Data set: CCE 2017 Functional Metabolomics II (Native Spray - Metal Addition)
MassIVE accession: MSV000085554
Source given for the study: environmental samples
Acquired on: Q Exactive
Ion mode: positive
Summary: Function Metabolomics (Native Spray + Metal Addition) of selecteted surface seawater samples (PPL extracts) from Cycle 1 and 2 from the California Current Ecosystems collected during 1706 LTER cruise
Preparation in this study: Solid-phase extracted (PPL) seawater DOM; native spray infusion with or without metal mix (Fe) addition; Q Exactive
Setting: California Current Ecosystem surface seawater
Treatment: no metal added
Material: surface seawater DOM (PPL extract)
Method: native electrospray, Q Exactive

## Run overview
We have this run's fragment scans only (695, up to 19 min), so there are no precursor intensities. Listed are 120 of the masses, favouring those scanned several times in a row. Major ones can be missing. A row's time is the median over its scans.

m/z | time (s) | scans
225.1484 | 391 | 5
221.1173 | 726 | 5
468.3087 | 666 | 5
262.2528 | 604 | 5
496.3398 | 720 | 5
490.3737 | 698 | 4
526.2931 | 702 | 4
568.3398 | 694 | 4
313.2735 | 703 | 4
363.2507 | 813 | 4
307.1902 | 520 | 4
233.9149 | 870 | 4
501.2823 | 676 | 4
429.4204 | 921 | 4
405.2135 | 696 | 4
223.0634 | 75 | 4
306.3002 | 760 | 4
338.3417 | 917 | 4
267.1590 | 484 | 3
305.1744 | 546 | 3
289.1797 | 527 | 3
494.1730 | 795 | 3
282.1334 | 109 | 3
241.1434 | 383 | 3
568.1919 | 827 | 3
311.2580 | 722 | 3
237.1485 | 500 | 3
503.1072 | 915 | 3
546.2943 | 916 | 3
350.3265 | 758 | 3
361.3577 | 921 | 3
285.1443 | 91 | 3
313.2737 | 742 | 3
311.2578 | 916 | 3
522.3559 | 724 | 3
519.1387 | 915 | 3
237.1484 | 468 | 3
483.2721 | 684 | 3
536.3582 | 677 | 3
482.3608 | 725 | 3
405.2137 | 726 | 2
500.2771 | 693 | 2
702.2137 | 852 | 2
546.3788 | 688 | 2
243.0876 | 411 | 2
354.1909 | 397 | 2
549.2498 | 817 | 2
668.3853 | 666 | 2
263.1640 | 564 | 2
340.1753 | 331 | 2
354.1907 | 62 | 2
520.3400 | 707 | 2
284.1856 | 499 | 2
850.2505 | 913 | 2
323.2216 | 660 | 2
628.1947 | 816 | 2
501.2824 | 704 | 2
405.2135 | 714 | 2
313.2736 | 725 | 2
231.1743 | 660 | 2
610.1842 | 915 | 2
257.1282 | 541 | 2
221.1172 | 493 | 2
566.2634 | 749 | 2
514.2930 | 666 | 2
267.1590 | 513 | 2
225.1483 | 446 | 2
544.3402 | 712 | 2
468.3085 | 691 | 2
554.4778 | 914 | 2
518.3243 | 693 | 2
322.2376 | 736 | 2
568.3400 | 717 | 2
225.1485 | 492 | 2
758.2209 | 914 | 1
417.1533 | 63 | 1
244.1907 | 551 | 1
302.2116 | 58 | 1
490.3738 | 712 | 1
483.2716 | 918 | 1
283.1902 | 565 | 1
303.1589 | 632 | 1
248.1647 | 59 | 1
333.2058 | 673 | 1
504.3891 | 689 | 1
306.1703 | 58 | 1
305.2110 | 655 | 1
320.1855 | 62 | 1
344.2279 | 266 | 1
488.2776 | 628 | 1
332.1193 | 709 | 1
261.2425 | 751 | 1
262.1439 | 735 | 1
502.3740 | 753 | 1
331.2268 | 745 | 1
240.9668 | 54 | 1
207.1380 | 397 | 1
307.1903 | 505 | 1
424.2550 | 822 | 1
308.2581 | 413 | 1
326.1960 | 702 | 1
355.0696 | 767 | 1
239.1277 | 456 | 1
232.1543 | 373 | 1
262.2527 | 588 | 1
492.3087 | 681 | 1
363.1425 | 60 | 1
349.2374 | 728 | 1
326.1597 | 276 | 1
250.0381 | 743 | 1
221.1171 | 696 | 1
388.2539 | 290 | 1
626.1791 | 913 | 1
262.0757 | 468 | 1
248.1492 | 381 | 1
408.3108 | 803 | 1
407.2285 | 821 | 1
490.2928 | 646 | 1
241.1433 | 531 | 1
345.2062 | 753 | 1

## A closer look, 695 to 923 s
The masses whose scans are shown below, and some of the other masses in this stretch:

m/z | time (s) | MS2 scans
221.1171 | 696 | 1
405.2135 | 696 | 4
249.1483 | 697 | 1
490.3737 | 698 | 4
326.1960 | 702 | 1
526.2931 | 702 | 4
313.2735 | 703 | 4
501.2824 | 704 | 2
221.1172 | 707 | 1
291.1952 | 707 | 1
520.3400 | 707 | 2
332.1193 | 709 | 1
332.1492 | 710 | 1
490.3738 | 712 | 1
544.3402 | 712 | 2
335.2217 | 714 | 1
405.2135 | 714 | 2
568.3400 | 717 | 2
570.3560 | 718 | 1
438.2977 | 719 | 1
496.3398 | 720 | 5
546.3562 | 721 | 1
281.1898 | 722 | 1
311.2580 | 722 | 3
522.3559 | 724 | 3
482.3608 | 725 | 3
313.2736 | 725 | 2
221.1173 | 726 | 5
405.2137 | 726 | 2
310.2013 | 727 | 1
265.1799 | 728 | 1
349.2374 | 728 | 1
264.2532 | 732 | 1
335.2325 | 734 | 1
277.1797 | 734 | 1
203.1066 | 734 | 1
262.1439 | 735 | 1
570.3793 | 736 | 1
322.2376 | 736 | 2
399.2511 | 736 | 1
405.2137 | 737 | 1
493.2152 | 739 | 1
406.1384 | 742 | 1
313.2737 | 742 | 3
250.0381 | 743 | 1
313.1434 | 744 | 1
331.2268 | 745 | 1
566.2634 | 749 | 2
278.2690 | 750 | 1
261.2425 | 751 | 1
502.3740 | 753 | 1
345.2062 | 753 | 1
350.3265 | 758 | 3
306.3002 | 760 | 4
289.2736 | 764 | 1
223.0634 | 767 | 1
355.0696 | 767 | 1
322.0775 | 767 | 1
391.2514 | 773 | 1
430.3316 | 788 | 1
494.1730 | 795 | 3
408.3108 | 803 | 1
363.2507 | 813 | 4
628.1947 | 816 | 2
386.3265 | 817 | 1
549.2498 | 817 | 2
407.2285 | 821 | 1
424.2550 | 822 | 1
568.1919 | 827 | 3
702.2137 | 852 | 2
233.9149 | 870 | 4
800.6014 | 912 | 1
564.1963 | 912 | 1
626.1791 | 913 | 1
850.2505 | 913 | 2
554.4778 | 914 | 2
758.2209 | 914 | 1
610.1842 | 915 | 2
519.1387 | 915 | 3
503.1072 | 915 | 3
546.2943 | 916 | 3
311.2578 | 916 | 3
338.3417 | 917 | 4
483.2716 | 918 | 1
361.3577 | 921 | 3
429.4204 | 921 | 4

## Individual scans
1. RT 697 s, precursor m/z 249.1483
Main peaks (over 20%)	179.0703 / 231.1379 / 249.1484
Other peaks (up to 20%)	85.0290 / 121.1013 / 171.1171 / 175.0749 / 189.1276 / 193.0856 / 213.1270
Ion C15H21O3+, likely [M+H]+ of C15H20O3; structure open.
Annotated peaks:
249.1484 = C15H21O3+ (precursor)
231.1379 = C15H19O2+
189.1276 = C13H17O+
179.0703 = C10H11O3+
171.1171 = C13H15+
121.1013 = C9H13+
85.0290 = C4H5O2+

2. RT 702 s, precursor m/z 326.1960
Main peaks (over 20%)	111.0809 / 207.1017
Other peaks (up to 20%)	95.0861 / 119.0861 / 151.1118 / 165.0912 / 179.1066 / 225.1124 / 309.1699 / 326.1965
Best ion formula, uncertain: C17H28NO5+.
Annotated peaks:
326.1965 = C17H28NO5+ (precursor)
309.1699 = C17H25O5+
225.1124 = C12H17O4+
207.1017 = C12H15O3+
179.1066 = C11H15O2+
165.0912 = C10H13O2+
151.1118 = C10H15O+
119.0861 = C9H11+
111.0809 = C7H11O+
95.0861 = C7H11+

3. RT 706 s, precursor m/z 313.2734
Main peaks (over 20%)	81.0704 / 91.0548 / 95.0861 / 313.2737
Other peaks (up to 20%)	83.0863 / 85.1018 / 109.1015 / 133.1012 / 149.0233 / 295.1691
Composition C19H37O3+; not identified further.
Annotated peaks:
313.2737 = C19H37O3+ (precursor)
133.1012 = C10H13+
109.1015 = C8H13+
95.0861 = C7H11+
91.0548 = C7H7+
85.1018 = C6H13+
83.0863 = C6H11+
81.0704 = C6H9+

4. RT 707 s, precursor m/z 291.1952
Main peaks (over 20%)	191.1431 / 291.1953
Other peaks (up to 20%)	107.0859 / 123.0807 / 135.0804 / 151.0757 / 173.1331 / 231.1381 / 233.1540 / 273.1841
Composition C18H27O3+; not identified further.
Annotated peaks:
291.1953 = C18H27O3+ (precursor)
233.1540 = C15H21O2+
231.1381 = C15H19O2+
191.1431 = C13H19O+
173.1331 = C13H17+
151.0757 = C9H11O2+
135.0804 = C9H11O+
123.0807 = C8H11O+
107.0859 = C8H11+

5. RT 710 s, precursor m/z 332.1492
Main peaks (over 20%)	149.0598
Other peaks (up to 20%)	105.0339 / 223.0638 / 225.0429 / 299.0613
C18H18O5, seen as [M+NH4]+; assigned to Diethylene glycol dibenzoate, O=C(OCCOCCOC(=O)c1ccccc1)c1ccccc1. Class: Benzene and substituted derivatives.
Annotated peaks:
149.0598 = C9H9O2+ (piece *CCOC(=O)c1ccccc1)
105.0339 = C7H5O+ benzoyl
Candidates for C18H18O5 [M+NH4]+, with the chance of each:
Diethylene glycol dibenzoate, O=C(OCCOCCOC(=O)c1ccccc1)c1ccccc1 (0.94)
none of these (0.06)

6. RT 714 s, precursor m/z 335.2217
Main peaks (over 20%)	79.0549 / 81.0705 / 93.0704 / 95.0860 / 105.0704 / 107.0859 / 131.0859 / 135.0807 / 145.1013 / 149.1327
Ion C20H31O4+, likely [M+H]+ of C20H30O4; structure open.
Annotated peaks:
149.1327 = C11H17+
145.1013 = C11H13+
135.0807 = C9H11O+
131.0859 = C10H11+
107.0859 = C8H11+
105.0704 = C8H9+
95.0860 = C7H11+
93.0704 = C7H9+
81.0705 = C6H9+
79.0549 = C6H7+

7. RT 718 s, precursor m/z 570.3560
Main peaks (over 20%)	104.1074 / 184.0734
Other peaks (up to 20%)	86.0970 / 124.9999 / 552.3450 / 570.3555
Level 3: LPC 22:5 | C30H52NO7P | [M+H]+.
Annotated peaks:
570.3555 = C30H53NO7P+ (precursor)
552.3450 = C30H51NO6P+
184.0734 = C5H15NO4P+
124.9999 = C2H6O4P+
104.1074 = C5H14NO+
86.0970 = C5H12N+

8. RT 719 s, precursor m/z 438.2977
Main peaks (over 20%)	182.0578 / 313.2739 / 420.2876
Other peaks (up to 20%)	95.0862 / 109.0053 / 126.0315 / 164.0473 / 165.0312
Ion C21H45NO6P+, likely [M+H]+ of C21H44NO6P; structure open.
Annotated peaks:
420.2876 = C21H43NO5P+
313.2739 = C19H37O3+
182.0578 = C5H13NO4P+
165.0312 = C5H10O4P+
164.0473 = C5H11NO3P+
126.0315 = C2H9NO3P+
109.0053 = C2H6O3P+
95.0862 = C7H11+

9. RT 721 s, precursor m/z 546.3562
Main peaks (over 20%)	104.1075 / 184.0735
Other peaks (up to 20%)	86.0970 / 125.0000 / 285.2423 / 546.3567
LPC 20:3, C28H52NO7P, [M+H]+; lysophosphatidylcholine by its class-specific fragments.
Annotated peaks:
546.3567 = C28H53NO7P+ (precursor)
184.0735 = C5H15NO4P+
125.0000 = C2H6O4P+
104.1075 = C5H14NO+
86.0970 = C5H12N+

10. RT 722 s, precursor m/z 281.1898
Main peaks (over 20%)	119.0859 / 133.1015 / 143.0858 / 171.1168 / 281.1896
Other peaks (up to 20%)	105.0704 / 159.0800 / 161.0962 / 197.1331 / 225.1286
Composition C20H25O+; not identified further.
Annotated peaks:
281.1896 = C20H25O+ (precursor)
225.1286 = C16H17O+
197.1331 = C15H17+
171.1168 = C13H15+
161.0962 = C11H13O+
143.0858 = C11H11+
133.1015 = C10H13+
119.0859 = C9H11+
105.0704 = C8H9+

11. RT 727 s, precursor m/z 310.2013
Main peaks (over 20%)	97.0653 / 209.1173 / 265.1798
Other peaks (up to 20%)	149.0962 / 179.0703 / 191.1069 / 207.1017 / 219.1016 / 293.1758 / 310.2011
Ion C17H28NO4+, likely [M+NH4]+ of C17H24O4; structure open.
Annotated peaks:
310.2011 = C17H28NO4+ (precursor)
293.1758 = C17H25O4+
209.1173 = C12H17O3+
207.1017 = C12H15O3+
191.1069 = C12H15O2+
179.0703 = C10H11O3+
149.0962 = C10H13O+
97.0653 = C6H9O+

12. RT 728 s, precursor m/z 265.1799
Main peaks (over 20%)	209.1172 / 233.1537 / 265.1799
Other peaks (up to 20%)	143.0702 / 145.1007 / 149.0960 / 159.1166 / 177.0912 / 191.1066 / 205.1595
Composition C16H25O3+; not identified further.
Annotated peaks:
265.1799 = C16H25O3+ (precursor)
233.1537 = C15H21O2+
209.1172 = C12H17O3+
205.1595 = C14H21O+
191.1066 = C12H15O2+
177.0912 = C11H13O2+
159.1166 = C12H15+
149.0960 = C10H13O+
143.0702 = C7H11O3+

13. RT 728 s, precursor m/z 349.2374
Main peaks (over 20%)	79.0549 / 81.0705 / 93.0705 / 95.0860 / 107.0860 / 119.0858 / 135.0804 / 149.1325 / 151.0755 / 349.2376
Ion C21H33O4+, likely [M+H]+ of C21H32O4; structure open.
Annotated peaks:
349.2376 = C21H33O4+ (precursor)
151.0755 = C9H11O2+
149.1325 = C11H17+
135.0804 = C9H11O+
119.0858 = C9H11+
107.0860 = C8H11+
95.0860 = C7H11+
93.0705 = C7H9+
81.0705 = C6H9+
79.0549 = C6H7+

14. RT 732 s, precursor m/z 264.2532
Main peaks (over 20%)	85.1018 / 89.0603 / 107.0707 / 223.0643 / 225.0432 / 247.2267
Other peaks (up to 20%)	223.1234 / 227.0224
Ion C14H34NO3+, likely [M+NH4]+ of C14H30O3; structure open. Class: Organooxygen compounds.
Annotated peaks:
107.0707 = C4H11O3+
85.1018 = C6H13+
Candidates for C14H30O3 [M+NH4]+, with the chance of each:
2-(2-decoxyethoxy)ethanol, CCCCCCCCCCOCCOCCO (0.30)
2-[2-(8-methylnonoxy)ethoxy]ethanol, CC(C)CCCCCCCOCCOCCO (0.07)
none of these (0.63)

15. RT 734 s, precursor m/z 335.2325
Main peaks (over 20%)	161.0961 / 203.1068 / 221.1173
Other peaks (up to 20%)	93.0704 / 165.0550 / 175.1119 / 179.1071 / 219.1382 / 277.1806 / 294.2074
Composition C19H31N2O3+; not identified further. This ion alone may not settle the call.
Annotated peaks:
294.2074 = C17H28NO3+
277.1806 = C17H25O3+
221.1173 = C13H17O3+
219.1382 = C14H19O2+
203.1068 = C13H15O2+
179.1071 = C11H15O2+
175.1119 = C12H15O+
165.0550 = C9H9O3+
161.0961 = C11H13O+
93.0704 = C7H9+

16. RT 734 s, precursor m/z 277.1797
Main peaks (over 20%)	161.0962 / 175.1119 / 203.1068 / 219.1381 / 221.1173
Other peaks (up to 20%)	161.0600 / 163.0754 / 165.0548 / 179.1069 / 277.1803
Composition C17H25O3+; not identified further.
Annotated peaks:
277.1803 = C17H25O3+ (precursor)
221.1173 = C13H17O3+
219.1381 = C14H19O2+
203.1068 = C13H15O2+
179.1069 = C11H15O2+
175.1119 = C12H15O+
165.0548 = C9H9O3+
163.0754 = C10H11O2+
161.0962 = C11H13O+
161.0600 = C10H9O2+

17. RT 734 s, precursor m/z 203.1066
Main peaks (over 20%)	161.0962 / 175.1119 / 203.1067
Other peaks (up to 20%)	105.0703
Composition C13H15O2+; not identified further.
Annotated peaks:
203.1067 = C13H15O2+ (precursor)
175.1119 = C12H15O+
161.0962 = C11H13O+
105.0703 = C8H9+

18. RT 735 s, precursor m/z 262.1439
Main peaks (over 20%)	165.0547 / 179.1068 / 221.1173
Composition C15H20NO3+; not identified further.
Annotated peaks:
221.1173 = C13H17O3+
179.1068 = C11H15O2+
165.0547 = C9H9O3+

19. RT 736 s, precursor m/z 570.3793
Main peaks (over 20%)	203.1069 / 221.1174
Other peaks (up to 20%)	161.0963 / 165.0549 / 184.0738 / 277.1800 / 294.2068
Candidate ion formulas, none certain: C34H52NO6+ 0.90. Under C34H52NO6+: peaks explained: 294.2068 C17H28NO3+, 277.1800 C17H25O3+, 221.1174 C13H17O3+, 203.1069 C13H15O2+, 165.0549 C9H9O3+, 161.0963 C11H13O+.

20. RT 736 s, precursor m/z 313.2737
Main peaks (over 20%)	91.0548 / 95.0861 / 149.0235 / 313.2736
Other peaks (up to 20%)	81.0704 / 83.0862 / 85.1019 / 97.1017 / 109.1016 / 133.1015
Composition C19H37O3+; not identified further.
Annotated peaks:
313.2736 = C19H37O3+ (precursor)
133.1015 = C10H13+
109.1016 = C8H13+
97.1017 = C7H13+
95.0861 = C7H11+
91.0548 = C7H7+
85.1019 = C6H13+
83.0862 = C6H11+
81.0704 = C6H9+

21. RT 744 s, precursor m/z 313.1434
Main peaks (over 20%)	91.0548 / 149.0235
Composition C19H21O4+; not identified further. Class: Benzene and substituted derivatives.
Annotated peaks:
149.0235 = C8H5O3+
91.0548 = C7H7+

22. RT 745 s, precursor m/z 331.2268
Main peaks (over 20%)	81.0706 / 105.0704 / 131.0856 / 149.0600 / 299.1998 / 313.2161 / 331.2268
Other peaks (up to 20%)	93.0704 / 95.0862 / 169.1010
Composition C21H31O3+; not identified further.
Annotated peaks:
331.2268 = C21H31O3+ (precursor)
169.1010 = C13H13+
149.0600 = C9H9O2+
131.0856 = C10H11+
105.0704 = C8H9+
95.0862 = C7H11+
93.0704 = C7H9+
81.0706 = C6H9+

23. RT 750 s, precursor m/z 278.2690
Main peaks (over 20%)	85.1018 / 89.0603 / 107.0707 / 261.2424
Ion C15H36NO3+, likely [M+NH4]+ of C15H32O3; structure open. Class: Organooxygen compounds.
Annotated peaks:
107.0707 = C4H11O3+
85.1018 = C6H13+
Candidates for C15H32O3 [M+NH4]+, with the chance of each:
2-(2-undecoxyethoxy)ethanol, CCCCCCCCCCCOCCOCCO (0.40)
2-[2-(9-methyldecoxy)ethoxy]ethanol, CC(C)CCCCCCCCOCCOCCO (0.05)
none of these (0.55)

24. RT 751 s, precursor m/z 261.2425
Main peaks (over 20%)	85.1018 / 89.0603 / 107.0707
Elutes with scan 23, and together they fit one molecule, C15H32O3, as [M+NH4]+ there and [M+H]+ here. [M+H]+ of C15H32O3; probably 2-(2-undecoxyethoxy)ethanol, CCCCCCCCCCCOCCOCCO or a near isomer.
Annotated peaks:
107.0707 = C4H11O3+
85.1018 = C6H13+

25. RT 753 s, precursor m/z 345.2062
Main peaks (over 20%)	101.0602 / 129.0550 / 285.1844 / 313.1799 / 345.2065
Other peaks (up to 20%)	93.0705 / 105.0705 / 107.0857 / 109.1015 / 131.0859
Composition C21H29O4+; not identified further.
Annotated peaks:
345.2065 = C21H29O4+ (precursor)
131.0859 = C10H11+
129.0550 = C6H9O3+
109.1015 = C8H13+
107.0857 = C8H11+
105.0705 = C8H9+
101.0602 = C5H9O2+
93.0705 = C7H9+

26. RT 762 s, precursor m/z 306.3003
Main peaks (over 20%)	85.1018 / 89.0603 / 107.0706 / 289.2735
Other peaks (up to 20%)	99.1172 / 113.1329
Ion C17H40NO3+, likely [M+NH4]+ of C17H36O3; structure open. Class: Organooxygen compounds.
Annotated peaks:
113.1329 = C8H17+
107.0706 = C4H11O3+
99.1172 = C7H15+
85.1018 = C6H13+
Candidates for C17H36O3 [M+NH4]+, with the chance of each:
2-(2-tridecoxyethoxy)ethanol, CCCCCCCCCCCCCOCCOCCO (0.16)
2-[2-(11-methyldodecoxy)ethoxy]ethanol, CC(C)CCCCCCCCCCOCCOCCO (0.08)
CCC(C)CCCCCCCCCOCCOCCO (in silico) (0.03)
none of these (0.73)

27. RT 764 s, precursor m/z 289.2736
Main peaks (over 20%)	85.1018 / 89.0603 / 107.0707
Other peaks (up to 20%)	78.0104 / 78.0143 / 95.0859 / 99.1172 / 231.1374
Comes out with scan 26, and the two masses fit one molecule, C17H36O3, as [M+NH4]+ there and [M+H]+ here. That would make the ion C17H37O3+.
Annotated peaks:
107.0707 = C4H11O3+
99.1172 = C7H15+
95.0859 = C7H11+
85.1018 = C6H13+

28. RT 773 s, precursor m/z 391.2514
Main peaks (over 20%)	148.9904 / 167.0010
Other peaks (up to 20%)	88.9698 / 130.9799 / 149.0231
Ion C20H39O5S+, likely [M+H]+ of C20H38O5S; structure open.
Annotated peaks:
167.0010 = C4H7O5S+
148.9904 = C4H5O4S+
130.9799 = C4H3O3S+
88.9698 = C2HO2S+
Candidates for C20H38O5S [M+H]+, with the chance of each:
CCCCC(CC)COC(=O)CS(=O)CC(=O)OCC(CC)CCCC (in silico) (0.13)
bis(2-ethylhexyl) 2-hydroxysulfanylbutanedioate, CCCCC(CC)COC(=O)CC(SO)C(=O)OCC(CC)CCCC (0.04)
none of these (0.83)

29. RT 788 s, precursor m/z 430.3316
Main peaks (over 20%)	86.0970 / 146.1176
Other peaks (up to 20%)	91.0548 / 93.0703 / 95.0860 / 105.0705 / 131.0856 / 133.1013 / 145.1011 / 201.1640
Ion C27H44NO3+, likely [M+H]+ of C27H43NO3; structure open.
Annotated peaks:
201.1640 = C15H21+
146.1176 = C7H16NO2+
145.1011 = C11H13+
133.1013 = C10H13+
131.0856 = C10H11+
105.0705 = C8H9+
95.0860 = C7H11+
93.0703 = C7H9+
91.0548 = C7H7+
86.0970 = C5H12N+
Candidates for C27H43NO3 [M+H]+, with the chance of each:
CCC=CCC=CCC=CCC=CCC=CCCCC(=O)NC(CC(C)C)C(=O)OC (0.44)
none of these (0.56)

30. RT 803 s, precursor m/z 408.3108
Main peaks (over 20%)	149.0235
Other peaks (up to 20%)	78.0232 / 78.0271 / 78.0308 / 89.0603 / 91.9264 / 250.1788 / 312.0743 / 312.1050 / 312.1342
Ion C24H42NO4+, likely [M+NH4]+ of C24H38O4; structure open. Class: Benzene and substituted derivatives.
Annotated peaks:
149.0235 = C8H5O3+

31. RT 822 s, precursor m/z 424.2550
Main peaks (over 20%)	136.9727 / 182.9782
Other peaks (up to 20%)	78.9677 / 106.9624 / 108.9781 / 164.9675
Ion C20H42NO4S2+, likely [M+NH4]+ of C20H38O4S2; structure open.
Annotated peaks:
182.9782 = C4H7O4S2+
164.9675 = C4H5O3S2+
136.9727 = C3H5O2S2+
108.9781 = C2H5OS2+
106.9624 = C2H3OS2+
78.9677 = CH3S2+
Candidates for C20H38O4S2 [M+NH4]+, with the chance of each:
CCCCC(CC)COC(=O)CSSCC(=O)OCC(CC)CCCC (0.21)
CC(C)CCCCCOC(=O)CSSCC(=O)OCCCCCC(C)C (0.07)
octyl 2-[(2-octoxy-2-oxoethyl)disulfanyl]acetate, CCCCCCCCOC(=O)CSSCC(=O)OCCCCCCCC (0.04)
CCCCCC(CC)OC(=O)CSSCC(=O)OC(CC)CCCCC (0.04)
none of these (0.64)

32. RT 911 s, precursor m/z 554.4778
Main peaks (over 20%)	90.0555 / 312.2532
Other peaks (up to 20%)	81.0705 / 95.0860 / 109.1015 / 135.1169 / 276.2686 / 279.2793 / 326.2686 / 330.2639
Ion C33H64NO5+, likely [M+H]+ of C33H63NO5; structure open. Class: Carboxylic acids and derivatives.
Annotated peaks:
135.1169 = C10H15+
109.1015 = C8H13+
95.0860 = C7H11+
90.0555 = C3H8NO2+
81.0705 = C6H9+
Candidates for C33H63NO5 [M+H]+, with the chance of each:
COC(=O)CNC(=O)CC(CCCCCCCCCC(C)C)OC(=O)CCCCCCCCCCCC(C)C (in silico) (0.21)
none of these (0.79)

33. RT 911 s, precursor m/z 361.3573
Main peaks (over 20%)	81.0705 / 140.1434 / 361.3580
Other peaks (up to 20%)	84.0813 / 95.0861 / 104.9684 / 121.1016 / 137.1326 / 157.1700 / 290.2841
Ion C24H45N2+, likely [M+H]+ of C24H44N2; structure open.
Annotated peaks:
361.3580 = C24H45N2+ (precursor)
157.1700 = C9H21N2+
140.1434 = C9H18N+
137.1326 = C10H17+
121.1016 = C9H13+
95.0861 = C7H11+
84.0813 = C5H10N+
81.0705 = C6H9+
Candidates for C24H44N2 [M+H]+, with the chance of each:
CC(C)=CCCC(C)=CCCC(C)=CCN(CC=C(C)C)CCCCN (in silico) (0.21)
none of these (0.79)

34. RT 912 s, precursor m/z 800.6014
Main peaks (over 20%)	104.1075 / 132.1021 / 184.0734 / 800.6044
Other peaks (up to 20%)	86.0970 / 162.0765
Low-mass fragments fit 132.1021 C6H14NO2+, 104.1075 C5H14NO+, 86.0970 C5H12N+.

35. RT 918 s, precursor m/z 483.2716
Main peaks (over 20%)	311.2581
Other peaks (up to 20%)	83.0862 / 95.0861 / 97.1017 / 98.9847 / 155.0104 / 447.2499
Composition C22H44O9P+; not identified further.

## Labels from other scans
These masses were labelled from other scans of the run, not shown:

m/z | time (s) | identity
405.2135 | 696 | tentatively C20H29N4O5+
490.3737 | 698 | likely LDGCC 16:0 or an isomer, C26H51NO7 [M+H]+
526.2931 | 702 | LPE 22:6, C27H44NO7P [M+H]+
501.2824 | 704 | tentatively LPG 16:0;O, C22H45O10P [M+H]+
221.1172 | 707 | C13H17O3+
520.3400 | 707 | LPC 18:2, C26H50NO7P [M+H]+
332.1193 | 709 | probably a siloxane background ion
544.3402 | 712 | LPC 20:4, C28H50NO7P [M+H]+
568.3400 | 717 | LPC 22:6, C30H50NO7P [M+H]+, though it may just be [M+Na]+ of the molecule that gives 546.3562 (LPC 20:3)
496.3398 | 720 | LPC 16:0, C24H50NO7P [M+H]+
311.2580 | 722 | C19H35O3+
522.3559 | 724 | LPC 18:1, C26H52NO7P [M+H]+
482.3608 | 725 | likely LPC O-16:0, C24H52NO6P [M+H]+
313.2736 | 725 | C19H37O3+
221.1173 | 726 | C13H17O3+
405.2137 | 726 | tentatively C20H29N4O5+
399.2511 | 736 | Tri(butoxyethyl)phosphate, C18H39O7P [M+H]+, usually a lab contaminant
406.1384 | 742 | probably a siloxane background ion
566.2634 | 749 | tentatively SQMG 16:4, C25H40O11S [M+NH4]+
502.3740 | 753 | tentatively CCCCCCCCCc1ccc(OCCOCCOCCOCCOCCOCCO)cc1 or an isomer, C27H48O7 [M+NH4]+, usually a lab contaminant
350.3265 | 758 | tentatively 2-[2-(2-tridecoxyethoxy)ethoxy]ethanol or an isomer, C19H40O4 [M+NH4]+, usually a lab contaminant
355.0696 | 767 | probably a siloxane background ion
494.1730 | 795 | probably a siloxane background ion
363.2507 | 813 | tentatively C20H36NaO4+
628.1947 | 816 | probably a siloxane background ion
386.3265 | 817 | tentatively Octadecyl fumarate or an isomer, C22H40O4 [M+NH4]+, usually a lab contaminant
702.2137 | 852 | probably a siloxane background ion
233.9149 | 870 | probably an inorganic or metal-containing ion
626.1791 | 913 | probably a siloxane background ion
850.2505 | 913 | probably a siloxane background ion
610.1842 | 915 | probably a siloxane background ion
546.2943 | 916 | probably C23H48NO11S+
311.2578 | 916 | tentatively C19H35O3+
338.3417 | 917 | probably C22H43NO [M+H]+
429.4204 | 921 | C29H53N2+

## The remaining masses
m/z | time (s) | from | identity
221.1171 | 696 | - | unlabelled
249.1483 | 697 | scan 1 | probably C15H20O3 [M+H]+
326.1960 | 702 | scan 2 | tentatively C17H28NO5+
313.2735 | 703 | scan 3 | C19H37O3+
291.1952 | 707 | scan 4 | C18H27O3+
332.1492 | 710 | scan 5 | Diethylene glycol dibenzoate, C18H18O5 [M+NH4]+, usually a lab contaminant
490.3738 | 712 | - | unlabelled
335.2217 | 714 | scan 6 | probably C20H30O4 [M+H]+
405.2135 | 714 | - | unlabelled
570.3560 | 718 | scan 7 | LPC 22:5, C30H52NO7P [M+H]+
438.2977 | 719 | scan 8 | probably C21H44NO6P [M+H]+
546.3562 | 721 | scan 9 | LPC 20:3, C28H52NO7P [M+H]+
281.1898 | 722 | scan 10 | C20H25O+
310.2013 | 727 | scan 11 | probably C17H24O4 [M+NH4]+
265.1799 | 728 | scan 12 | C16H25O3+
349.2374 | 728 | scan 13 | probably C21H32O4 [M+H]+
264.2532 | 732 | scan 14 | probably C14H30O3 [M+NH4]+
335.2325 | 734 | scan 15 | probably C19H31N2O3+
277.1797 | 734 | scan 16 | C17H25O3+
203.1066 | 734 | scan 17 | C13H15O2+
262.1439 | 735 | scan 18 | C15H20NO3+
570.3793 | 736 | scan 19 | unlabelled
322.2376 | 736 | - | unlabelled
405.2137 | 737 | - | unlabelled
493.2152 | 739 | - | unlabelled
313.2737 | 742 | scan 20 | C19H37O3+
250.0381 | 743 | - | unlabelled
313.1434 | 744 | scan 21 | C19H21O4+
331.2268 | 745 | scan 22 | C21H31O3+
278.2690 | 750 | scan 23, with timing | probably [M+NH4]+ of the molecule that gives 261.2425 (likely 2-(2-undecoxyethoxy)ethanol or an isomer), usually a lab contaminant
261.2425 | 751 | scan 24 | likely 2-(2-undecoxyethoxy)ethanol or an isomer, C15H32O3 [M+H]+, usually a lab contaminant
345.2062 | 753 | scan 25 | C21H29O4+
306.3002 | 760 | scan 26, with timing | probably [M+NH4]+ of the molecule that gives 289.2736 (C17H36O3)
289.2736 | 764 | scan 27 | probably C17H36O3 [M+H]+
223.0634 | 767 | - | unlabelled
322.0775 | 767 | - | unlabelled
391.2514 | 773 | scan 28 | probably C20H38O5S [M+H]+
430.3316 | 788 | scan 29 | probably C27H43NO3 [M+H]+
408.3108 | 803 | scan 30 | probably C24H38O4 [M+NH4]+
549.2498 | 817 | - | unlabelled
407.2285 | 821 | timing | probably [M+H]+ of the molecule that gives 424.2550 (C20H38O4S2)
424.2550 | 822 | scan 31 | probably C20H38O4S2 [M+NH4]+
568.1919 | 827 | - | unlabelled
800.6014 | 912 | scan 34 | unlabelled
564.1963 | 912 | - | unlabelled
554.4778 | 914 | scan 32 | probably C33H63NO5 [M+H]+
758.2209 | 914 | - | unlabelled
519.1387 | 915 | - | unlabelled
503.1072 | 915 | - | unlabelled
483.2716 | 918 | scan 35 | probably C22H44O9P+
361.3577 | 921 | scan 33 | probably C24H44N2 [M+H]+

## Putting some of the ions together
- At 751 s, 2 masses probably come from one molecule, likely 2-(2-undecoxyethoxy)ethanol or an isomer (C15H32O3), usually a lab contaminant: 261.2425 [M+H]+ and 278.2690 [M+NH4]+.
- At 764 s, 2 masses probably come from one molecule, C17H36O3: 289.2736 [M+H]+ and 306.3002 [M+NH4]+.
- At 822 s, 2 masses probably come from one molecule, C20H38O4S2: 424.2550 [M+NH4]+ and 407.2285 [M+H]+.